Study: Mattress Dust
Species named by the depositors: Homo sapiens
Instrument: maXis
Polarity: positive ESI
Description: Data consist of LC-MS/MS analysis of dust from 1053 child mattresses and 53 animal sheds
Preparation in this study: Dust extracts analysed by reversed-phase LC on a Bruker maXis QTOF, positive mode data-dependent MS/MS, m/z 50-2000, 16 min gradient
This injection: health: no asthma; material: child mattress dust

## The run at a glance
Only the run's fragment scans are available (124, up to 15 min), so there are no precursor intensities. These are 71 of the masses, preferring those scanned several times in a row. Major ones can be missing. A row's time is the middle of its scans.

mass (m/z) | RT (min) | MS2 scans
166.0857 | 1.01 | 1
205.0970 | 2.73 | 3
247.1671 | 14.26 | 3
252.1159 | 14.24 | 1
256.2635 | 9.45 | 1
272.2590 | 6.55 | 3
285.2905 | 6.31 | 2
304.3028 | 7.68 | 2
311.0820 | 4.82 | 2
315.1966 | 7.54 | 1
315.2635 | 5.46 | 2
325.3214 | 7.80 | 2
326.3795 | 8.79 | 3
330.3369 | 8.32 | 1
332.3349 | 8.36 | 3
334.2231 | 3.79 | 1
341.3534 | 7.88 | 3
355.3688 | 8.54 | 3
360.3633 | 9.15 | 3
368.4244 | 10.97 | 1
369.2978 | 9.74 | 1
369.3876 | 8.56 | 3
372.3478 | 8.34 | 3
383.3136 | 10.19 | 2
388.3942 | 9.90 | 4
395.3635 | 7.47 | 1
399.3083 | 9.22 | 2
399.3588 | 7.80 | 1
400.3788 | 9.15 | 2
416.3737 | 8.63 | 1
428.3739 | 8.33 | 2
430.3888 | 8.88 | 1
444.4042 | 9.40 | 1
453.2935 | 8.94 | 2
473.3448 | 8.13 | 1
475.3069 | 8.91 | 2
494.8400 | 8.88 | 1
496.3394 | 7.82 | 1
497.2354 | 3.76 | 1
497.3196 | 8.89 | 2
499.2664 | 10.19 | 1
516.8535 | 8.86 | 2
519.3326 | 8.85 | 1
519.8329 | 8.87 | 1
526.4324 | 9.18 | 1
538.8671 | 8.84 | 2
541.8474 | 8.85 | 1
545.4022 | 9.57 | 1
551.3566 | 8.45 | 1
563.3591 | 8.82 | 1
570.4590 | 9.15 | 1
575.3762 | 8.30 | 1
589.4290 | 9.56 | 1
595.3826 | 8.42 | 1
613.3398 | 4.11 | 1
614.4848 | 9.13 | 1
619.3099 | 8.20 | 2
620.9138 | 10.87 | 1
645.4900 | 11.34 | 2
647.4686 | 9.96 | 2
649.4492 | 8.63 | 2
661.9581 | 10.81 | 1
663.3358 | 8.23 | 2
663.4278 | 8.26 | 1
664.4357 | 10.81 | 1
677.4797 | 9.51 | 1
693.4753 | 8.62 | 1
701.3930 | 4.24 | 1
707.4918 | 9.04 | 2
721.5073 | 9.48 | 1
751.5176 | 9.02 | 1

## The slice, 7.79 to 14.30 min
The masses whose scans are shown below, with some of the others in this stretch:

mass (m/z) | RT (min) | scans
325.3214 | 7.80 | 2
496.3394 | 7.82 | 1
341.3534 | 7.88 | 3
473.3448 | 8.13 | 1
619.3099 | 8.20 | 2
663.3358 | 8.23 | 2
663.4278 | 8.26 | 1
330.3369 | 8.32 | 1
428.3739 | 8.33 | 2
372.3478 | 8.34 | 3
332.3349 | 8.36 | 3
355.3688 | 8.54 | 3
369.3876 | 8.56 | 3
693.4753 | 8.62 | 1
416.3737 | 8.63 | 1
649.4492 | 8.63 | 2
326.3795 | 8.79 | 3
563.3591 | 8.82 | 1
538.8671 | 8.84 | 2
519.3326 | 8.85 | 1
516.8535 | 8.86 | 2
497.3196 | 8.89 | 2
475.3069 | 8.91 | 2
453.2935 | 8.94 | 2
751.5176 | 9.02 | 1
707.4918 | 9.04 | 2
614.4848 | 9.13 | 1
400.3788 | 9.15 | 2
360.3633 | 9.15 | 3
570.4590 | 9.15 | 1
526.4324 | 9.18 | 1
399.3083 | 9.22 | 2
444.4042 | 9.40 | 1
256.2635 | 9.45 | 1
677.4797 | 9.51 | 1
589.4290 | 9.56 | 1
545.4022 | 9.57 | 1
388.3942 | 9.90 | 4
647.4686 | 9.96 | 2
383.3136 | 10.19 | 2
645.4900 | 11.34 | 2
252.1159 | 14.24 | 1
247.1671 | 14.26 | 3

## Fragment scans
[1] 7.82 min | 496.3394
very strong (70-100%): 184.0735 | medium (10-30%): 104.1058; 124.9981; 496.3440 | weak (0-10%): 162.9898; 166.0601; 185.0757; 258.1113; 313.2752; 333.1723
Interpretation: [M+H]+ of LPC 16:0, C24H50NO7P (rule-based lipid annotation).
Annotated peaks:
- m/z 496.3440 precursor
- m/z 313.2752 C19H37O3+
- m/z 124.9981 C2H6O4P+
- m/z 104.1058 C5H14NO+

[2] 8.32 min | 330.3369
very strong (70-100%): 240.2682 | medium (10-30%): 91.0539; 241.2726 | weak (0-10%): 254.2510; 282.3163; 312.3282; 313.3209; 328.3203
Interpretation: Ion formula C20H44NO2+; adduct and structure open.
Annotated peaks:
- m/z 312.3282 C20H42NO+
- m/z 282.3163 C19H40N+
- m/z 240.2682 C16H34N+

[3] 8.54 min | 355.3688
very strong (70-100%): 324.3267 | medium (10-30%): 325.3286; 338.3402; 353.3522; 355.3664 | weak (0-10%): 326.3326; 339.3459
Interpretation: Ion C22H47N2O+, likely [M+H]+ of C22H46N2O; structure open.
Annotated peaks:
- m/z 355.3664 precursor
- m/z 338.3402 C22H44NO+
- m/z 324.3267 C21H42NO+
Ranked candidates for C22H46N2O [M+H]+:
- N-[3-(methylamino)propyl]octadecanamide, CCCCCCCCCCCCCCCCCC(=O)NCCCNC 0.13
- CCCCCCCCCCCCCCCCCC(=O)N(C)CCCN (in silico) 0.03
- other 0.84

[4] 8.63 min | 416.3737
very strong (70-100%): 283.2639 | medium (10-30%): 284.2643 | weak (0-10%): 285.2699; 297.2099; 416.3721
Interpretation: Ion formula C24H50NO4+; adduct and structure open. Class: Fatty Acyls.
Annotated peaks:
- m/z 416.3721 precursor
- m/z 283.2639 C18H35O2+

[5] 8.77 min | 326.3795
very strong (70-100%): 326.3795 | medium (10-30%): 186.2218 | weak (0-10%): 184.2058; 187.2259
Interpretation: [M]+ of C22H48N: Didecyl-dimethylammonium, CCCCCCCCCC[N+](C)(C)CCCCCCCCCC, or an isomer much like it. Class: Organonitrogen compounds.
Annotated peaks:
- m/z 326.3795 precursor
- m/z 186.2218 C12H28N+
- m/z 184.2058 C12H26N+

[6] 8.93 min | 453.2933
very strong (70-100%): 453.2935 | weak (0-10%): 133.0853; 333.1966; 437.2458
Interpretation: Best ion formula, uncertain: C22H42N2NaO6+.
Annotated peaks:
- m/z 453.2935 precursor
- m/z 333.1966 C13H30N2NaO6+

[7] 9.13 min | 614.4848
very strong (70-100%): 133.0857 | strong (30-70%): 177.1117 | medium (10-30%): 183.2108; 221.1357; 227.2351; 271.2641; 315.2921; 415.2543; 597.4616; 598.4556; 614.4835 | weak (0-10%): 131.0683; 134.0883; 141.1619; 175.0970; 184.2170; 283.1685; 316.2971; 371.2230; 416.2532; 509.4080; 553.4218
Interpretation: Best ion formula, uncertain: C31H68NO10+. A better scan would help confirm this.
Annotated peaks:
- m/z 614.4835 precursor
- m/z 598.4556 C30H64NO10+
- m/z 597.4616 C31H65O10+
- m/z 509.4080 C27H57O8+
- m/z 416.2532 C17H38NO10+
- m/z 415.2543 C18H39O10+
- m/z 371.2230 C16H35O9+
- m/z 283.1685 C19H23O2+
- m/z 271.2641 C17H35O2+
- m/z 227.2351 C15H31O+
- m/z 221.1357 C10H21O5+
- m/z 183.2108 C13H27+
- m/z 177.1117 C8H17O4+
- m/z 175.0970 C8H15O4+
- m/z 141.1619 C10H21+
- m/z 133.0857 C6H13O3+
Ranked candidates for C31H64O10 [M+NH4]+:
- CCCCCCCCCCCCCOCCOCCOCCOCCOCCOCCOCCOCCOCCO 0.18
- CC(C)CCCCCCCCCCOCCOCCOCCOCCOCCOCCOCCOCCOCCO 0.03
- other 0.79

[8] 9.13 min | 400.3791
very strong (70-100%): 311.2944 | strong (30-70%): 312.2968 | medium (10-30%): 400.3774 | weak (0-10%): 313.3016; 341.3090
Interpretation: [M]+ of C24H50NO3; a weak lead is 2-hydroxyethyl-dimethyl-(2-octadecanoyloxyethyl)azanium, CCCCCCCCCCCCCCCCCC(=O)OCC[N+](C)(C)CCO or something close to it.
Annotated peaks:
- m/z 400.3774 precursor
- m/z 311.2944 C20H39O2+

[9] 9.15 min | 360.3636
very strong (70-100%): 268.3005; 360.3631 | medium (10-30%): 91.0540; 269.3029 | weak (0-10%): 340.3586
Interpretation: [M]+ of C25H46N; probably Cetalkonium, CCCCCCCCCCCCCCCC[N+](C)(C)Cc1ccccc1 or a near isomer.
Annotated peaks:
- m/z 360.3631 precursor
- m/z 268.3005 C18H38N+
- m/z 91.0540 C7H7+

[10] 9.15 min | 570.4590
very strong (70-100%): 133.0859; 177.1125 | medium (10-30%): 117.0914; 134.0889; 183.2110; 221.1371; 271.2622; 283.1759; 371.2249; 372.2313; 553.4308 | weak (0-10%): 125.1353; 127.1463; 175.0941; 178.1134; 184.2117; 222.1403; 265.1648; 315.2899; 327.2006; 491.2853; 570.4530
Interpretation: Ion C29H64NO9+, likely [M+NH4]+ of C29H60O9; structure open. Class: Organooxygen compounds.
Annotated peaks:
- m/z 570.4530 precursor
- m/z 553.4308 C29H61O9+
- m/z 371.2249 C16H35O9+
- m/z 327.2006 C14H31O8+
- m/z 283.1759 C12H27O7+
- m/z 271.2622 C17H35O2+
- m/z 265.1648 C12H25O6+
- m/z 221.1371 C10H21O5+
- m/z 183.2110 C13H27+
- m/z 177.1125 C8H17O4+
- m/z 133.0859 C6H13O3+
- m/z 127.1463 C9H19+
- m/z 117.0914 C6H13O2+
Ranked candidates for C29H60O9 [M+NH4]+:
- CCCCCCCCCCCCCOCCOCCOCCOCCOCCOCCOCCOCCO 0.28
- CC(C)CCCCCCCCCCOCCOCCOCCOCCOCCOCCOCCOCCO 0.10
- other 0.62

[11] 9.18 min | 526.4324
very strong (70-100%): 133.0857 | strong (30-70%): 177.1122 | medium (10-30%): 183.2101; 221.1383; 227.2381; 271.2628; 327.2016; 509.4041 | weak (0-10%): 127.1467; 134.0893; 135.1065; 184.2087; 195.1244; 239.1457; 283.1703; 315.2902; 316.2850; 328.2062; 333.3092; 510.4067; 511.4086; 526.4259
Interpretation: Ion C27H60NO8+, likely [M+NH4]+ of C27H56O8; structure open.
Annotated peaks:
- m/z 526.4259 precursor
- m/z 509.4041 C27H57O8+
- m/z 327.2016 C14H31O8+
- m/z 271.2628 C17H35O2+
- m/z 227.2381 C15H31O+
- m/z 195.1244 C8H19O5+
- m/z 183.2101 C13H27+
- m/z 127.1467 C9H19+
Ranked candidates for C27H56O8 [M+NH4]+:
- CCCCCCCCCCCCCOCCOCCOCCOCCOCCOCCOCCO 0.23
- CC(C)CCCCCCCCCCOCCOCCOCCOCCOCCOCCOCCO 0.15
- other 0.62

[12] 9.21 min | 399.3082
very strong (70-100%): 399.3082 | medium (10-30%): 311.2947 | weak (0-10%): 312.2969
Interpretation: [M+Na]+ of C21H44O5; a weak lead is 2-[2-[2-(2-tridecan-7-yloxyethoxy)ethoxy]ethoxy]ethanol, CCCCCCC(CCCCCC)OCCOCCOCCOCCO or something close to it. Class: Organooxygen compounds. Another ion of the same compound would help confirm this.
Annotated peaks:
- m/z 399.3082 precursor
- m/z 311.2947 C20H39O2+

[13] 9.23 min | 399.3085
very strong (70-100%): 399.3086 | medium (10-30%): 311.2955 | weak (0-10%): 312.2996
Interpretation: [M+Na]+ of C21H44O5; a weak lead is 2-[2-[2-(2-tridecan-7-yloxyethoxy)ethoxy]ethoxy]ethanol, CCCCCCC(CCCCCC)OCCOCCOCCOCCO or something close to it. Class: Organooxygen compounds. Another ion of the same compound would help confirm this.
Annotated peaks:
- m/z 399.3086 precursor
- m/z 311.2955 C20H39O2+

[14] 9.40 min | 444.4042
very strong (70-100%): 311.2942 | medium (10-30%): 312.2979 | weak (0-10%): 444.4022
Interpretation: Best ion formula, uncertain: C26H54NO4+.
Annotated peaks:
- m/z 444.4022 precursor
- m/z 311.2942 C20H39O2+
Ranked candidates for C26H54NO4 [M]+:
- CCCCCCCCCCCCCCCCCC(=O)OCC[N+](C)(C)CCOCCO (in silico) 0.11
- other 0.89

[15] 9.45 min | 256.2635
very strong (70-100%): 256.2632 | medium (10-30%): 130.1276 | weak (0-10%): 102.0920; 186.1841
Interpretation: Ion C16H34NO+, likely [M+H]+ of C16H33NO; structure open.
Annotated peaks:
- m/z 256.2632 precursor
- m/z 186.1841 C11H24NO+
- m/z 102.0920 C5H12NO+

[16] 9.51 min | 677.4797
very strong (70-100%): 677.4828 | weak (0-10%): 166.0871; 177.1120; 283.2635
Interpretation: [M+Na]+ of C34H70O11; a weak lead is CCCCCCCCCCCCCCOCCOCCOCCOCCOCCOCCOCCOCCOCCOCCO or something close to it. Class: Organooxygen compounds. Another ion of the same compound would help confirm this.
Annotated peaks:
- m/z 677.4828 precursor
- m/z 283.2635 C18H35O2+
- m/z 177.1120 C8H17O4+

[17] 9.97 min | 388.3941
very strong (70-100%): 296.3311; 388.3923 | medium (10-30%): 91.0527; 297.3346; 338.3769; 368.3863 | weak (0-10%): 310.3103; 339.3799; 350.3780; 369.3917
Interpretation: [M]+ of C27H50N: N-Benzyldimethylstearyl ammonium, CCCCCCCCCCCCCCCCCC[N+](C)(C)Cc1ccccc1, or an isomer much like it.
Annotated peaks:
- m/z 388.3923 precursor
- m/z 350.3780 C24H48N+
- m/z 338.3769 C23H48N+
- m/z 296.3311 C20H42N+
- m/z 91.0527 C7H7+

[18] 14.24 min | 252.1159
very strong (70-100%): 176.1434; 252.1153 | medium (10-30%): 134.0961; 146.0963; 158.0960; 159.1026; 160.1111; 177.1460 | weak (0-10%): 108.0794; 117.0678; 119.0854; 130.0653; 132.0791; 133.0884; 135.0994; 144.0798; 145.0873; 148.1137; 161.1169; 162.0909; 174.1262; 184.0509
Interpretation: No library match. Formula candidates: C12H18N3OS+, score 0.36.

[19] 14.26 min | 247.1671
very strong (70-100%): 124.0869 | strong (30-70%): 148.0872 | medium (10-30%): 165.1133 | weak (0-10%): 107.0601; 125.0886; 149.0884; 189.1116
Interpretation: Best ion formula, uncertain: C12H19N6+.
Annotated peaks:
- m/z 189.1116 C10H13N4+
- m/z 165.1133 C8H13N4+
- m/z 148.0872 C8H10N3+
- m/z 124.0869 C6H10N3+
- m/z 107.0601 C6H7N2+

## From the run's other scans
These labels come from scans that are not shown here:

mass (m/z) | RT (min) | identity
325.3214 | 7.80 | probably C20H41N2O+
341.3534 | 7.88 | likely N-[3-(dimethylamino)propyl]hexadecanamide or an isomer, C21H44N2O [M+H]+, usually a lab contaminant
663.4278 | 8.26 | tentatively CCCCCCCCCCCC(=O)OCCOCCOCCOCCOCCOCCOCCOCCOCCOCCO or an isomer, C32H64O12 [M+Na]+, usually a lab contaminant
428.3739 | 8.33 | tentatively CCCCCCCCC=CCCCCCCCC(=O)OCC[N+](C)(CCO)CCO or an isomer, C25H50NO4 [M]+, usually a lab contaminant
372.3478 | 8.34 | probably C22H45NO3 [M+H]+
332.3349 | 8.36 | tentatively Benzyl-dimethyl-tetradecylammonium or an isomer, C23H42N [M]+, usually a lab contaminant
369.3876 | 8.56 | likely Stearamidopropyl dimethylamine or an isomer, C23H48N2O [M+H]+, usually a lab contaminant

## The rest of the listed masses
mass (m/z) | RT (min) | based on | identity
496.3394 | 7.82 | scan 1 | LPC 16:0, C24H50NO7P [M+H]+
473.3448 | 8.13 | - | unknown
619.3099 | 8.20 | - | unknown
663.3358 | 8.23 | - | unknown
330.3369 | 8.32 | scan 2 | C20H44NO2+
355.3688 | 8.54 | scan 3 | probably C22H46N2O [M+H]+
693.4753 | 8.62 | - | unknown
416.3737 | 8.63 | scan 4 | C24H50NO4+
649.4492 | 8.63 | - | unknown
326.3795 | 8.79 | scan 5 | Didecyl-dimethylammonium or an isomer, C22H48N [M]+, usually a lab contaminant
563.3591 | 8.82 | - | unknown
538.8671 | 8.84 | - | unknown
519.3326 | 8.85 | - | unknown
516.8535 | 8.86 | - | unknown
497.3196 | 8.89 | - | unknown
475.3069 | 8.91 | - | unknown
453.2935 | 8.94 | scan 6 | tentatively C22H42N2NaO6+
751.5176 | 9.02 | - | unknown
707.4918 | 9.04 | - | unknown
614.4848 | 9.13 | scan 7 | tentatively C31H68NO10+
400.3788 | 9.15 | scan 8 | tentatively 2-hydroxyethyl-dimethyl-(2-octadecanoyloxyethyl)azanium or an isomer, C24H50NO3 [M]+, usually a lab contaminant
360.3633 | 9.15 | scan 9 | likely Cetalkonium or an isomer, C25H46N [M]+, usually a lab contaminant
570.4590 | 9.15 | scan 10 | probably C29H60O9 [M+NH4]+
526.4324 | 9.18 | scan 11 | probably C27H56O8 [M+NH4]+
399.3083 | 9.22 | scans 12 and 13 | tentatively 2-[2-[2-(2-tridecan-7-yloxyethoxy)ethoxy]ethoxy]ethanol or an isomer, C21H44O5 [M+Na]+, usually a lab contaminant
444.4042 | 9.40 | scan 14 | tentatively C26H54NO4+
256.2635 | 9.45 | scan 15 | probably C16H33NO [M+H]+
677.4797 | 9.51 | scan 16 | tentatively CCCCCCCCCCCCCCOCCOCCOCCOCCOCCOCCOCCOCCOCCOCCO or an isomer, C34H70O11 [M+Na]+, usually a lab contaminant
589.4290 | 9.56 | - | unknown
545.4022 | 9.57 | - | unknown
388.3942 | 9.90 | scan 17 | N-Benzyldimethylstearyl ammonium or an isomer, C27H50N [M]+, usually a lab contaminant
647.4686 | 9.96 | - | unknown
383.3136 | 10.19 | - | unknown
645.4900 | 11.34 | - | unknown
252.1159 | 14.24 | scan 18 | unknown
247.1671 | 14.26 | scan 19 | tentatively C12H19N6+